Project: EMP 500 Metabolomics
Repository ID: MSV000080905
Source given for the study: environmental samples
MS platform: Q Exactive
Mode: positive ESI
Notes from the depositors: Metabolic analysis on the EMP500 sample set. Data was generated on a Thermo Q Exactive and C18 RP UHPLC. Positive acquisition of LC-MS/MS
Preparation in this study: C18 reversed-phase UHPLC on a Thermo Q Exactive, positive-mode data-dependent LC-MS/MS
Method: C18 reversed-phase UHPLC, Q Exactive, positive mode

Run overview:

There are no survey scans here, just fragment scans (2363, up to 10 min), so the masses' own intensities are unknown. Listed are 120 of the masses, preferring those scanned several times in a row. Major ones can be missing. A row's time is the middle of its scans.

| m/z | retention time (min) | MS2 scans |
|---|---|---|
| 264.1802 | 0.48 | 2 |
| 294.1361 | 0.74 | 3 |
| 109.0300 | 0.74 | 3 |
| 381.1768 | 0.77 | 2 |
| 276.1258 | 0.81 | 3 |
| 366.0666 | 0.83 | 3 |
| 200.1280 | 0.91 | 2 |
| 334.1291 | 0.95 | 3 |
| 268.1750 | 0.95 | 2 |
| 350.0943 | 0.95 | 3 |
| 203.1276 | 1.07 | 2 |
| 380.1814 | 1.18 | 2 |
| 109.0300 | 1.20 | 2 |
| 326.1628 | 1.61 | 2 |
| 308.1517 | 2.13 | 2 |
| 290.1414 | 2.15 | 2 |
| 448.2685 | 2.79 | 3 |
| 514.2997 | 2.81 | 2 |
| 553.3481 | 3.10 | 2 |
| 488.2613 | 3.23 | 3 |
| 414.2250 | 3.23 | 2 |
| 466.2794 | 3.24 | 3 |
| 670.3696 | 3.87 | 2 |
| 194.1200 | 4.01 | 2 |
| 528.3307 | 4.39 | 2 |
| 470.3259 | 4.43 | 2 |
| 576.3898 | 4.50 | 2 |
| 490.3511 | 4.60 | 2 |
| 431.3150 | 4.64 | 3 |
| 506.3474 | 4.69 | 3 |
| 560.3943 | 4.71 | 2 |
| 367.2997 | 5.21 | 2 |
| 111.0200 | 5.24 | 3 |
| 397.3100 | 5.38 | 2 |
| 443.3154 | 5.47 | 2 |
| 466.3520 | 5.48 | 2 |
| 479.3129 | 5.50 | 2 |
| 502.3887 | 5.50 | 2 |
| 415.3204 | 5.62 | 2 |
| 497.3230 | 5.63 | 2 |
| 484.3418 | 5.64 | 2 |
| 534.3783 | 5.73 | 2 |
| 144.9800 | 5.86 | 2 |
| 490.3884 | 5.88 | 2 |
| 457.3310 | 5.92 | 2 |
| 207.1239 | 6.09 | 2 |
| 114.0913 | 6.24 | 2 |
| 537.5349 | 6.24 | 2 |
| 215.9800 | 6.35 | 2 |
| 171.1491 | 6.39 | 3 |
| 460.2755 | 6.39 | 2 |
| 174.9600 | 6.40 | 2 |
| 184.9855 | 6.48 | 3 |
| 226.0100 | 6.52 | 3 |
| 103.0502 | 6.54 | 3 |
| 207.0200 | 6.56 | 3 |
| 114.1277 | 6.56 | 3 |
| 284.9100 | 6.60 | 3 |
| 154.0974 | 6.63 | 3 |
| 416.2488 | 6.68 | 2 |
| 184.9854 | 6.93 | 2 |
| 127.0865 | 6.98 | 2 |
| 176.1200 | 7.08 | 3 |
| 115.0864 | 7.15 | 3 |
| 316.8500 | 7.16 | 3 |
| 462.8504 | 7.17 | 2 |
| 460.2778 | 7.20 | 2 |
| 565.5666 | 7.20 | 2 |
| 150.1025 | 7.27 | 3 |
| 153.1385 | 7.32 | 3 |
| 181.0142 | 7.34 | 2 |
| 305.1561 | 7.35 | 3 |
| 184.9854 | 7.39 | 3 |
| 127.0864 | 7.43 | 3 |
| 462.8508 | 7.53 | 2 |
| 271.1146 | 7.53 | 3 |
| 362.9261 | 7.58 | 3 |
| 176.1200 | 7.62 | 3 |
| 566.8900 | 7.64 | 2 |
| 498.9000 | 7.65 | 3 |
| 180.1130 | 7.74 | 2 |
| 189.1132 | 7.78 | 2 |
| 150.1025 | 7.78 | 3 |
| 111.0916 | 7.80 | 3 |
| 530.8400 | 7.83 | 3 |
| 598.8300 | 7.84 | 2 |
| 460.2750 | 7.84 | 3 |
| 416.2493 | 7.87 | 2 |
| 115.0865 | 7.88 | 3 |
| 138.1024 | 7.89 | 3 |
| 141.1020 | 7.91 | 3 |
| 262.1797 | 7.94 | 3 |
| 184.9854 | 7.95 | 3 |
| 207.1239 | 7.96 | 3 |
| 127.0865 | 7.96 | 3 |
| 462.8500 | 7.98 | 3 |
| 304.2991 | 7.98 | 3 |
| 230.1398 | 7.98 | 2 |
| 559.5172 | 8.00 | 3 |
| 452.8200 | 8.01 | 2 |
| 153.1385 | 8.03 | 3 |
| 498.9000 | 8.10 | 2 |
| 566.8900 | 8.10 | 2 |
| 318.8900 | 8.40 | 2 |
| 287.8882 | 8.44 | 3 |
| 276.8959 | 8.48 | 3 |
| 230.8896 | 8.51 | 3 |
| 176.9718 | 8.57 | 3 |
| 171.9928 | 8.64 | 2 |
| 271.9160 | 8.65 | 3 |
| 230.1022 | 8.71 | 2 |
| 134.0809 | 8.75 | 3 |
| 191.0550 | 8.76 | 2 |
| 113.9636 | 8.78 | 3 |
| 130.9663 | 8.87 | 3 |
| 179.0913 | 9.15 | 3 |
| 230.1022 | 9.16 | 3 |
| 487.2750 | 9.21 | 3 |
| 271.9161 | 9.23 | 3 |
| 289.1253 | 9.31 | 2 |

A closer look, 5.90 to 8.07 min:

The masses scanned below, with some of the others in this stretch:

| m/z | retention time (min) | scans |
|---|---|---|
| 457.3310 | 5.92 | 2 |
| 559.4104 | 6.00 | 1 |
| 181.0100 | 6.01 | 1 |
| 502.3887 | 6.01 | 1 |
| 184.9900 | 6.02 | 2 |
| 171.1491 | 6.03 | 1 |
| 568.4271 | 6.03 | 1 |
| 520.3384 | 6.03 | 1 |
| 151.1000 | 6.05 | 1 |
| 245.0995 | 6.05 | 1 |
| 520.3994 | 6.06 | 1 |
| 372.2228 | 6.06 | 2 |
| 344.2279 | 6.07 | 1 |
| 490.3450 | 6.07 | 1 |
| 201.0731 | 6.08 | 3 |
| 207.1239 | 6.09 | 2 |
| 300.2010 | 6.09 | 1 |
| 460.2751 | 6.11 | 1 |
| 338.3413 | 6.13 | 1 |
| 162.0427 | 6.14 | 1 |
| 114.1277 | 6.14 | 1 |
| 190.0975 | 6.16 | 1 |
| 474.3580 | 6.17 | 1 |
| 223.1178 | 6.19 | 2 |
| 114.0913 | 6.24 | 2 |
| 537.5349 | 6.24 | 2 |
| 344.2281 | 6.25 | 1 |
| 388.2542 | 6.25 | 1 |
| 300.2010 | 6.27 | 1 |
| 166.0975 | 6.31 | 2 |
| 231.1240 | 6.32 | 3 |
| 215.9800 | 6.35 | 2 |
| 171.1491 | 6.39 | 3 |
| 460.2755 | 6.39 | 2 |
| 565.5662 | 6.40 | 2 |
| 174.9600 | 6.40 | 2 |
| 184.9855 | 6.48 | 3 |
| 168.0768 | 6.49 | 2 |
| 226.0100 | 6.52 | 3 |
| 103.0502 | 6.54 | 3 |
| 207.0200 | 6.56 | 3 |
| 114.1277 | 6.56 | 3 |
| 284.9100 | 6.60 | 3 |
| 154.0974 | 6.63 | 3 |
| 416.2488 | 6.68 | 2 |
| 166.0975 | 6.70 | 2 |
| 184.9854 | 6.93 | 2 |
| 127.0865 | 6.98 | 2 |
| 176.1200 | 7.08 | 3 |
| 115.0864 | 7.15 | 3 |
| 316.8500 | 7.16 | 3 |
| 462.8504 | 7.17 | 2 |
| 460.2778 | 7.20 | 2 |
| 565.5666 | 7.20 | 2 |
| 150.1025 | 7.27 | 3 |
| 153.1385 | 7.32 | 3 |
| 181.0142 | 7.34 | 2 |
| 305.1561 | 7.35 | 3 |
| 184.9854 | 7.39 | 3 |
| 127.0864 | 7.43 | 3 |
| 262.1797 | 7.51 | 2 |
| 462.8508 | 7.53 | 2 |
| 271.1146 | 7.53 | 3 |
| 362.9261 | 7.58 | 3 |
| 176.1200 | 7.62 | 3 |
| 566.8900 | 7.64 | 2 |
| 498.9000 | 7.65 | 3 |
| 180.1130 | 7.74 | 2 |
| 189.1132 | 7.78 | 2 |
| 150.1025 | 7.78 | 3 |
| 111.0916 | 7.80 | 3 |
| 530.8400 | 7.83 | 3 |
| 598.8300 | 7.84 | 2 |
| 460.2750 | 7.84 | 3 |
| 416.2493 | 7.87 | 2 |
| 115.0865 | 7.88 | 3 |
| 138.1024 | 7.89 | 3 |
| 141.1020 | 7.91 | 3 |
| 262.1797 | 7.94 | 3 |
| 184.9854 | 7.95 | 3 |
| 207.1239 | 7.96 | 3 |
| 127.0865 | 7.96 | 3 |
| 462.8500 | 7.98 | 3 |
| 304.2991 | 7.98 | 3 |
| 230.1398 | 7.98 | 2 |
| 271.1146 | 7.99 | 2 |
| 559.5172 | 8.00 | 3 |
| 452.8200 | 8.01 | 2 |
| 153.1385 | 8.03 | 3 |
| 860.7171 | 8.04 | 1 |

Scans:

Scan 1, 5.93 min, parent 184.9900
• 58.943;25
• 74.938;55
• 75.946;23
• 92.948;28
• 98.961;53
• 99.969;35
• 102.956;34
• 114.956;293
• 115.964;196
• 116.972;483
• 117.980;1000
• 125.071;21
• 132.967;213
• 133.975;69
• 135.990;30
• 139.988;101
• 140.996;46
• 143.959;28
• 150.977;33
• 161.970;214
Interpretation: Reads as inorganic or metal-containing ion. (p = 0.80)

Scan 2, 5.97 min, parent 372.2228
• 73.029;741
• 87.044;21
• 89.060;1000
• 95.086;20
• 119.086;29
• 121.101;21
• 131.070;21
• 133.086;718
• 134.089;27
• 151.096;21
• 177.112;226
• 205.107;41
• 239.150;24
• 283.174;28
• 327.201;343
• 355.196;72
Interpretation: Ion C15H34NO9+, likely [M+NH4]+ of C15H30O9; structure open. (p = 0.99).
Chance of each structure for C15H30O9 [M+NH4]+:
O=COCCOCCOCCOCCOCCOCCOCCO (in silico) (0.22)
O=C(O)CCOCCOCCOCCOCCOCCOCCO (0.05)
other (0.73)

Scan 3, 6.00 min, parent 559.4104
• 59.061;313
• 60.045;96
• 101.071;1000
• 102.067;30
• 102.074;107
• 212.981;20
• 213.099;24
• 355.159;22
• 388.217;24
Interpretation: Best ion formula, uncertain: C33H55N2O5+. This ion alone may not settle the call. (p = 0.63)

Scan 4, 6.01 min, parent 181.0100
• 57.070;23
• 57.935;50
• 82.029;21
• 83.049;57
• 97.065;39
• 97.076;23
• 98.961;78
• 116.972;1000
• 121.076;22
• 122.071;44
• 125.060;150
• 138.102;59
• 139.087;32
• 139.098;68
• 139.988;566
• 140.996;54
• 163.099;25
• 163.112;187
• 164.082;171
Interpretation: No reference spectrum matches. No formula scored well.

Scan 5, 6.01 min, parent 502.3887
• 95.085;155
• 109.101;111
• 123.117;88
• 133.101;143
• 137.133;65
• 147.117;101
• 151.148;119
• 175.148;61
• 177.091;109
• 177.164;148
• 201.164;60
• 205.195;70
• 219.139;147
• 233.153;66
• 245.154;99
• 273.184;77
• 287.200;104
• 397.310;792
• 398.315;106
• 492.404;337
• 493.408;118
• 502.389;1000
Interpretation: Assigned ions: 397.310 C27H41O2+, 219.139 C14H19O2+, 177.164 C13H21+, 95.085 C7H11+. Ion C31H52NO4+, likely [M+NH4]+ of C31H48O4; structure open. (p = 0.96).
Chance of each structure for C31H48O4 [M+NH4]+:
CCCC(=O)OC1CC2C3(C)CCCC(C)(CC)C3CCC2(C)C2CCC3=C(C(=O)OC3C)C12C (in silico) (0.12)
other (0.88)

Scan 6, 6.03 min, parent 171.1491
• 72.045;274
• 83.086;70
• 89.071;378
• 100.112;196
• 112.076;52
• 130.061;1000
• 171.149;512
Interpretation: Ion C9H19N2O+, likely [M+H]+ of C9H18N2O; structure open.

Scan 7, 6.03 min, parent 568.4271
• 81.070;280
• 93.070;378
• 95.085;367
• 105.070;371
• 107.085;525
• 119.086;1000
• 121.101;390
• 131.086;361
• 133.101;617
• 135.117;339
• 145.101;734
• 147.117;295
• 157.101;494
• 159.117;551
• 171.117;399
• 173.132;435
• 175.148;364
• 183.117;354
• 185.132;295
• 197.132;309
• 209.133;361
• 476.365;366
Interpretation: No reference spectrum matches. Formula candidates: C36H59NO2P+ 0.13. Low-mass fragments fit 159.117 C12H15+, 145.101 C11H13+, 133.101 C10H13+, 119.086 C9H11+, 107.085 C8H11+.

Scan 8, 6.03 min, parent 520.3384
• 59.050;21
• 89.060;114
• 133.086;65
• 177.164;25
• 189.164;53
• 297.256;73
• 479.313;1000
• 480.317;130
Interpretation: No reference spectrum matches. Formula candidates: C28H46N3O6+ 0.17. Low-mass fragments fit 133.086 C6H13O3+, 89.060 C4H9O2+.

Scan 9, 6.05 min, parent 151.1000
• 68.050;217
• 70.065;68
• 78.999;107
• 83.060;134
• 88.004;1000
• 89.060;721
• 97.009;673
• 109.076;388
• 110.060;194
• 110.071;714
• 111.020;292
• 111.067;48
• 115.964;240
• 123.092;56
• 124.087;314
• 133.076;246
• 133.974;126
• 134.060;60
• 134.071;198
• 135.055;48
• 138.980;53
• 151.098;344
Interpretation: Best ion formula, uncertain: C7H11N4+.

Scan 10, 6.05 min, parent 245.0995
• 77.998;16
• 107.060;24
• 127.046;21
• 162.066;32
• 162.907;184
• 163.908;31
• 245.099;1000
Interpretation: Composition C9H18NaO6+; not identified further. This ion alone may not settle the call.

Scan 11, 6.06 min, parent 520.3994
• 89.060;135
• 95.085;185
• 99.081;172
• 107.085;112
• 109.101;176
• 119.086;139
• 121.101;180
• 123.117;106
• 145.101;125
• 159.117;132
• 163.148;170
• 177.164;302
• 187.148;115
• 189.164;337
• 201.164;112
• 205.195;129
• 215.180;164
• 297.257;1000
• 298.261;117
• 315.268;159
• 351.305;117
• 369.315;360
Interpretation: Fragment formulas: 369.315 C26H41O+, 297.257 C22H33+, 189.164 C14H21+. Ion C31H54NO5+, likely [M+NH4]+ of C31H50O5; structure open. (p = 0.80)

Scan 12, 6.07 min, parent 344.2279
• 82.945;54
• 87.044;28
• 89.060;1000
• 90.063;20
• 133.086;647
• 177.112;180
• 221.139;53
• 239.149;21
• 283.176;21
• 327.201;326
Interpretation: heptaethylene glycol, OCCOCCOCCOCCOCCOCCOCCO; C14H30O8, [M+NH4]+. No standard was run. (p = 0.96). Likely class: Organooxygen compounds.
Chance of each structure for C14H30O8 [M+NH4]+:
heptaethylene glycol, OCCOCCOCCOCCOCCOCCOCCO (0.96)
other (0.04)

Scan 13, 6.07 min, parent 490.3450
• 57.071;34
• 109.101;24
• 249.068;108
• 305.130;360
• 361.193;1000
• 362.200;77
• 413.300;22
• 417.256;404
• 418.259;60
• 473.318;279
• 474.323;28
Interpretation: Best ion formula, uncertain: C29H49NO3P+. This scan alone may not settle the call. (p = 0.74).
Chance of each structure for C29H45O3P [M+NH4]+:
bis(2,4-ditert-butylphenyl) methyl phosphite, COP(Oc1ccc(C(C)(C)C)cc1C(C)(C)C)Oc1ccc(C(C)(C)C)cc1C(C)(C)C (0.25)
CC(C)(C)c1ccc(OP(C)(=O)Oc2ccc(C(C)(C)C)cc2C(C)(C)C)c(C(C)(C)C)c1 (0.07)
other (0.68)

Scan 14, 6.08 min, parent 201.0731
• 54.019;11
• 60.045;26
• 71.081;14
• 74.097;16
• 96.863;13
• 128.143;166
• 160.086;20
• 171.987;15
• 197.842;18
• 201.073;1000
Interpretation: Best ion formula, uncertain: C7H14NaO5+. This ion alone may not settle the call.

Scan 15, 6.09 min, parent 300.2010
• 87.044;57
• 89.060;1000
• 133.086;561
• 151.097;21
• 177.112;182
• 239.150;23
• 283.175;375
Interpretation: Hexaethylene glycol, OCCOCCOCCOCCOCCOCCO; C12H26O7, [M+NH4]+. No standard was run. (p = 0.94). Likely class: Organooxygen compounds.
Chance of each structure for C12H26O7 [M+NH4]+:
Hexaethylene glycol, OCCOCCOCCOCCOCCOCCO (0.94)
other (0.06)

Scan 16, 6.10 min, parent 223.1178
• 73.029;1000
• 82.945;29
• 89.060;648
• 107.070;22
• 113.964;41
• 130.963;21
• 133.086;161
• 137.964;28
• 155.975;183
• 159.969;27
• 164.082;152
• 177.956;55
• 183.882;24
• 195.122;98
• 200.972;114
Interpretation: Fragments: 195.122 C8H19O5+, 133.086 C6H13O3+, 89.060 C4H9O2+, 73.029 C3H5O2+. Tentatively 2-[2-[2-(2-hydroxyethoxy)ethoxy]ethoxy]ethyl formate, O=COCCOCCOCCOCCO (C9H18O6, [M+H]+). (p = 0.53).
Chance of each structure for C9H18O6 [M+H]+:
2-[2-[2-(2-hydroxyethoxy)ethoxy]ethoxy]ethyl formate, O=COCCOCCOCCOCCO (0.53)
other (0.47)

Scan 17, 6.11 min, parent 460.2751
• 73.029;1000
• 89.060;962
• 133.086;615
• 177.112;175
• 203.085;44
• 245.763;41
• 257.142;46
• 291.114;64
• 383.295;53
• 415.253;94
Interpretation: Ion C19H42NO11+, likely [M+NH4]+ of C19H38O11; structure open. (p = 0.96). Likely class: Carboxylic acids and derivatives.
Chance of each structure for C19H38O11 [M+NH4]+:
O=COCCOCCOCCOCCOCCOCCOCCOCCOCCO (in silico) (0.21)
other (0.79)

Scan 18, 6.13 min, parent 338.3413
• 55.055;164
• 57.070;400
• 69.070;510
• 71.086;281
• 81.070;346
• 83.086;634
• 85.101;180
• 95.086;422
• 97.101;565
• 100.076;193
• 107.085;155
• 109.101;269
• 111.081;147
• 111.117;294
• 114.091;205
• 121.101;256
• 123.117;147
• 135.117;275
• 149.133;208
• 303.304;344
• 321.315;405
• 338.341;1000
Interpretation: Ion C22H44NO+, likely [M+H]+ of C22H43NO; structure open. (p = 0.96)

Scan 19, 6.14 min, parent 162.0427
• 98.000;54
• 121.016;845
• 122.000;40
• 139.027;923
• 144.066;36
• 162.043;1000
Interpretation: Likely calcium adduct ion: CaC2H10N4O2+. (p = 0.67)

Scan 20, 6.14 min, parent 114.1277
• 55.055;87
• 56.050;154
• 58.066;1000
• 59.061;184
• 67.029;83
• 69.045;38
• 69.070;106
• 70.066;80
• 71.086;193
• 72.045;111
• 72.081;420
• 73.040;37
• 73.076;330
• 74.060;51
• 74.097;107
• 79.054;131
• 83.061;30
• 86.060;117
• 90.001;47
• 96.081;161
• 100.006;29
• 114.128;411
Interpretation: Ion C7H16N+, likely [M+H]+ of C7H15N; structure open. (p = 0.85)

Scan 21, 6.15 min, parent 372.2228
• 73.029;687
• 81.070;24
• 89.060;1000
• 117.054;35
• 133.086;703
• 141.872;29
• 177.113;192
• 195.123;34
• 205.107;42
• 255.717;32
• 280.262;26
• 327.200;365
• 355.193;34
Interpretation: Ion C15H34NO9+, likely [M+NH4]+ of C15H30O9; structure open. (p = 0.99).
Chance of each structure for C15H30O9 [M+NH4]+:
O=COCCOCCOCCOCCOCCOCCOCCO (in silico) (0.22)
O=C(O)CCOCCOCCOCCOCCOCCOCCO (0.05)
other (0.73)

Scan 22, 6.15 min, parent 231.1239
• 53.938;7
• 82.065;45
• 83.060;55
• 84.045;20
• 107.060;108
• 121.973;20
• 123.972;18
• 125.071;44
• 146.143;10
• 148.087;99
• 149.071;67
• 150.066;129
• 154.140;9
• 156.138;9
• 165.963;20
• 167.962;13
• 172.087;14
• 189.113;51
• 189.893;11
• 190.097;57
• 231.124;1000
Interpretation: Fragment formulas: 150.066 C7H8N3O+, 148.087 C8H10N3+, 107.060 C6H7N2+. Composition C12H15N4O+; not identified further. (p = 0.97)

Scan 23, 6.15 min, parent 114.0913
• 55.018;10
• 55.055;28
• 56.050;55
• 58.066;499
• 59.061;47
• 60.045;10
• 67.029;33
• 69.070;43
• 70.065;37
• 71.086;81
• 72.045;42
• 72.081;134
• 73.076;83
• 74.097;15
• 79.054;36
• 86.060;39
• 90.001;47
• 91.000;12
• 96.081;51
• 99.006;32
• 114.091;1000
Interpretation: Composition C6H12NO+; not identified further. (p = 0.99)

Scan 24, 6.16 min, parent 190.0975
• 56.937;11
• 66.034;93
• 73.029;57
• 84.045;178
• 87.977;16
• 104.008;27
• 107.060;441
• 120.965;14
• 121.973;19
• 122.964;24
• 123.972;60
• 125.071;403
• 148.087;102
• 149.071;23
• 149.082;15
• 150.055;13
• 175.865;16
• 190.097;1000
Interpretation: Assigned product ions: 149.071 C8H9N2O+, 148.087 C8H10N3+, 125.071 C6H9N2O+, 107.060 C6H7N2+, 84.045 C4H6NO+, 66.034 C4H4N+. Ion C10H12N3O+, likely [M+H]+ of C10H11N3O; structure open. (p = 0.91).
Chance of each structure for C10H11N3O [M+H]+:
Cc1cc(C)n2c(=O)cc(C)nc2n1 (in silico) (0.20)
other (0.80)

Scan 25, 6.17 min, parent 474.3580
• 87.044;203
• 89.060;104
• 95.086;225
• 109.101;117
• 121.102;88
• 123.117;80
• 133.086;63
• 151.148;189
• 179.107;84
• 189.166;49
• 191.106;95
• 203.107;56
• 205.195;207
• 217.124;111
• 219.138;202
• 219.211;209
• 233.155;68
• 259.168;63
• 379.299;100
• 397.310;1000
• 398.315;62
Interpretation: Ion C29H48NO4+, likely [M+NH4]+ of C29H44O4; structure open. (p = 0.95).
Chance of each structure for C29H44O4 [M+NH4]+:
CCC1(C)CCCC2(C)C1CCC1(C)C2CC(OC(C)=O)C2(C)C3=C(CCC12)C(C)OC3=O (0.25)
other (0.75)

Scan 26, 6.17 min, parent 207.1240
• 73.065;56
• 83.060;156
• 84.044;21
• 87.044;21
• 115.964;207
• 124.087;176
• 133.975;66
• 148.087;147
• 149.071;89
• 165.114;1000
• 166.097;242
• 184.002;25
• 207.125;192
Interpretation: Assigned product ions: 166.097 C8H12N3O+, 165.114 C8H13N4+, 149.071 C8H9N2O+, 148.087 C8H10N3+, 124.087 C6H10N3+, 83.060 C4H7N2+. Composition C10H15N4O+; not identified further. (p = 0.95)

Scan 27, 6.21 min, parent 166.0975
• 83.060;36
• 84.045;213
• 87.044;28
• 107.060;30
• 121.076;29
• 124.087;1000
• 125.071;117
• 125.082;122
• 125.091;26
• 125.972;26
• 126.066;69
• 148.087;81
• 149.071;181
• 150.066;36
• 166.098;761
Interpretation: Assigned ions: 149.071 C8H9N2O+, 124.087 C6H10N3+, 84.045 C4H6NO+. Composition C8H12N3O+; not identified further. (p = 1.00)

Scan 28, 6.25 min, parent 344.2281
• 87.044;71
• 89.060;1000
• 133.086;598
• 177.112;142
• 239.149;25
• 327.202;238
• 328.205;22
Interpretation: Fragments: 327.202 C14H31O8+, 177.112 C8H17O4+, 133.086 C6H13O3+, 89.060 C4H9O2+, 87.044 C4H7O2+. heptaethylene glycol, OCCOCCOCCOCCOCCOCCOCCO; C14H30O8, [M+NH4]+. No standard was run. (p = 0.96).
Chance of each structure for C14H30O8 [M+NH4]+:
heptaethylene glycol, OCCOCCOCCOCCOCCOCCOCCO (0.96)
other (0.04)

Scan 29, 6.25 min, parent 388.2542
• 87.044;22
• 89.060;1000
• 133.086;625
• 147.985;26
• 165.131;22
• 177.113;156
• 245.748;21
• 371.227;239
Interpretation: Octaethylene glycol, OCCOCCOCCOCCOCCOCCOCCOCCO; C16H34O9, [M+NH4]+. No standard was run. (p = 0.90).
Chance of each structure for C16H34O9 [M+NH4]+:
Octaethylene glycol, OCCOCCOCCOCCOCCOCCOCCOCCO (0.90)
other (0.10)

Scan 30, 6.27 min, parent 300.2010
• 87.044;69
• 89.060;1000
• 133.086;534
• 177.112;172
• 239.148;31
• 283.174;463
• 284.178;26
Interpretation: Peaks explained: 133.086 C6H13O3+, 89.060 C4H9O2+. Hexaethylene glycol, OCCOCCOCCOCCOCCOCCO; C12H26O7, [M+NH4]+. No standard was run. (p = 0.94).
Chance of each structure for C12H26O7 [M+NH4]+:
Hexaethylene glycol, OCCOCCOCCOCCOCCOCCO (0.94)
other (0.06)

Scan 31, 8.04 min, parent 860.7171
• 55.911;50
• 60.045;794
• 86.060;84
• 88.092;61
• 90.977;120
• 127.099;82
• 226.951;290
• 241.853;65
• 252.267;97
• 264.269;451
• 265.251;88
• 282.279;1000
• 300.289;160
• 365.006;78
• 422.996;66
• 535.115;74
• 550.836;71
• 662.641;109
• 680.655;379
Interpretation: Assigned ions: 680.655 C43H86NO4+, 662.641 C43H84NO3+, 300.289 C18H38NO2+, 282.279 C18H36NO+, 264.269 C18H34N+, 60.045 C2H6NO+. Ion C49H98NO10+, likely [M+H]+ of C49H97NO10; structure open. (p = 0.85) Likely class: Sphingolipids.

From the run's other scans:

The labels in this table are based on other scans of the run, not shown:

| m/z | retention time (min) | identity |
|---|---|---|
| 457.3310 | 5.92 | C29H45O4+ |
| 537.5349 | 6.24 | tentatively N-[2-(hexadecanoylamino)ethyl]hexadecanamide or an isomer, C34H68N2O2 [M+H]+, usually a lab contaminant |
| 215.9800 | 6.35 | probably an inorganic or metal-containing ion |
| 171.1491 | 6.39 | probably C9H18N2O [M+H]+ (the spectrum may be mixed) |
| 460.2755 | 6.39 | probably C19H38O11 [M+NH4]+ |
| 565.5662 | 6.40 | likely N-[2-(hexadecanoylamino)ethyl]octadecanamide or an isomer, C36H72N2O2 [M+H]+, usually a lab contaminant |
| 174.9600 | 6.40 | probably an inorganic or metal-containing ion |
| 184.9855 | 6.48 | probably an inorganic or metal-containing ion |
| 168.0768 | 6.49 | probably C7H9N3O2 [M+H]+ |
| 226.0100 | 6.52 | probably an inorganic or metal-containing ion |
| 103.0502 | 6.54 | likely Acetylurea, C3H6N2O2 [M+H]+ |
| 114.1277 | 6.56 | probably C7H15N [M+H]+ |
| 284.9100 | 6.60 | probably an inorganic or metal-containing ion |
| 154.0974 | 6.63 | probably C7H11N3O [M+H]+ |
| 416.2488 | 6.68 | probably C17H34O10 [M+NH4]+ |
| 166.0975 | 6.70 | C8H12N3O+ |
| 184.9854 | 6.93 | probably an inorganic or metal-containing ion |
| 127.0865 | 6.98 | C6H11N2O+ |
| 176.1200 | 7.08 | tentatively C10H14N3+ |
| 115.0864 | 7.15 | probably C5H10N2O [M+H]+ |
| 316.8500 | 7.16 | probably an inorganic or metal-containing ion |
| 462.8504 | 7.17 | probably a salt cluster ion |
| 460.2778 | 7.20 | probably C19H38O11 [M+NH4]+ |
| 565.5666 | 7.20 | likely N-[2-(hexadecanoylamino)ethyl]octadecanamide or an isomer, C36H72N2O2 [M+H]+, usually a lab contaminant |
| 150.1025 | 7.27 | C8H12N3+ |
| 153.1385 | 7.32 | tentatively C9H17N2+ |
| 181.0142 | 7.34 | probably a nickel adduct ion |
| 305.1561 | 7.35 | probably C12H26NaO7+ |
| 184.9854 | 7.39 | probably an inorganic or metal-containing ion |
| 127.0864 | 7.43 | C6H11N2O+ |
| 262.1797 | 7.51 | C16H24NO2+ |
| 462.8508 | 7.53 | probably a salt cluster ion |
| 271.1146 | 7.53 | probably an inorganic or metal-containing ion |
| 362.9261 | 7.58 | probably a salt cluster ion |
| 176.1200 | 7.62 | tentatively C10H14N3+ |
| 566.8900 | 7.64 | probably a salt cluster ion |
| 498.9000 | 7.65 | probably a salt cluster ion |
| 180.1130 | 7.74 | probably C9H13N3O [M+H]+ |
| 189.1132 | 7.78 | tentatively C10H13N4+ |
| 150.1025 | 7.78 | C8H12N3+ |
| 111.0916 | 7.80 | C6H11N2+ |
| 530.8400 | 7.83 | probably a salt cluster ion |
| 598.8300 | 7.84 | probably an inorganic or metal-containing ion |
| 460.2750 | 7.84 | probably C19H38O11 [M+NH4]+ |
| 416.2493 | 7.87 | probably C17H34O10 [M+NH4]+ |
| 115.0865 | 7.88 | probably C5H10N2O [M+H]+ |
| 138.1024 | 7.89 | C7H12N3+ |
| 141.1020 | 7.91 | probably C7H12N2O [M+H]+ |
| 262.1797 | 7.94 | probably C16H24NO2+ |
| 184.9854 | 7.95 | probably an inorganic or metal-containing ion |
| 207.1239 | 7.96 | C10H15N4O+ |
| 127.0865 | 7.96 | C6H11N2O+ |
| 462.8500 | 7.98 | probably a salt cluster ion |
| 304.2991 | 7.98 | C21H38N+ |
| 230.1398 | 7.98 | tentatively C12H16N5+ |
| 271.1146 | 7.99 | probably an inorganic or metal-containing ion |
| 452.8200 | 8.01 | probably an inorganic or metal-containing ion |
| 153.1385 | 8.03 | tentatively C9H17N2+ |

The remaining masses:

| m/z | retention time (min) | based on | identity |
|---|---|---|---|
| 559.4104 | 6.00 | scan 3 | tentatively C33H55N2O5+ |
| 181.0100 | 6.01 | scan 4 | unlabelled |
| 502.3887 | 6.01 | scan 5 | probably C31H48O4 [M+NH4]+ |
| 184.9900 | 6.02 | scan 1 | probably an inorganic or metal-containing ion |
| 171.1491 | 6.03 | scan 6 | probably C9H18N2O [M+H]+ |
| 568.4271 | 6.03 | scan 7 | unlabelled |
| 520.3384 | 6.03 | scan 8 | unlabelled |
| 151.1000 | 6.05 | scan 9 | tentatively C7H11N4+ |
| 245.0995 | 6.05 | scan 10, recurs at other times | probably C9H18NaO6+ (perhaps background, or a peak's tail) |
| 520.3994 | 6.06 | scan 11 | probably C31H50O5 [M+NH4]+ |
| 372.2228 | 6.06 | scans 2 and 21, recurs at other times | probably C15H30O9 [M+NH4]+ (perhaps background, or a peak's tail) |
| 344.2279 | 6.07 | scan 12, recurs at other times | heptaethylene glycol, C14H30O8 [M+NH4]+, usually a lab contaminant (perhaps background, or a peak's tail) |
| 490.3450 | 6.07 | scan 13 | tentatively C29H49NO3P+ |
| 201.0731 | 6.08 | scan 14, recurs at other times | tentatively C7H14NaO5+ (perhaps background, or a peak's tail) |
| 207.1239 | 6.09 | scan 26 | C10H15N4O+ |
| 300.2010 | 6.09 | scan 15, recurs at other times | Hexaethylene glycol, C12H26O7 [M+NH4]+, usually a lab contaminant (perhaps background, or a peak's tail) |
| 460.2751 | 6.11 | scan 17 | probably C19H38O11 [M+NH4]+ |
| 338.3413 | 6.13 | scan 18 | probably C22H43NO [M+H]+ |
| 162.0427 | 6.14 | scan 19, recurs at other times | probably a calcium adduct ion (perhaps background, or a peak's tail) |
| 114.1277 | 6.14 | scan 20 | probably C7H15N [M+H]+ |
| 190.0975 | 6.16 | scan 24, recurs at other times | probably C10H11N3O [M+H]+ (perhaps background, or a peak's tail) |
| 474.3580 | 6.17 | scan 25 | probably C29H44O4 [M+NH4]+ |
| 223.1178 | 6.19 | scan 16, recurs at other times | tentatively 2-[2-[2-(2-hydroxyethoxy)ethoxy]ethoxy]ethyl formate, C9H18O6 [M+H]+, usually a lab contaminant (perhaps background, or a peak's tail) |
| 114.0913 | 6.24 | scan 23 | C6H12NO+ |
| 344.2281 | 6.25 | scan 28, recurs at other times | heptaethylene glycol, C14H30O8 [M+NH4]+, usually a lab contaminant (perhaps background, or a peak's tail) |
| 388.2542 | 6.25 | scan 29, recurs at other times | Octaethylene glycol, C16H34O9 [M+NH4]+, usually a lab contaminant (perhaps background, or a peak's tail) |
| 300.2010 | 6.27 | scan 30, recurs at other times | Hexaethylene glycol, C12H26O7 [M+NH4]+, usually a lab contaminant (perhaps background, or a peak's tail) |
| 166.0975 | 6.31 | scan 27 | C8H12N3O+ |
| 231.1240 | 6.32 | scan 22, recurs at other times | C12H15N4O+ (perhaps background, or a peak's tail) |
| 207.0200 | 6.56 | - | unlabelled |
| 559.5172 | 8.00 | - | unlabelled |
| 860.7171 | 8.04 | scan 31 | probably C49H97NO10 [M+H]+ |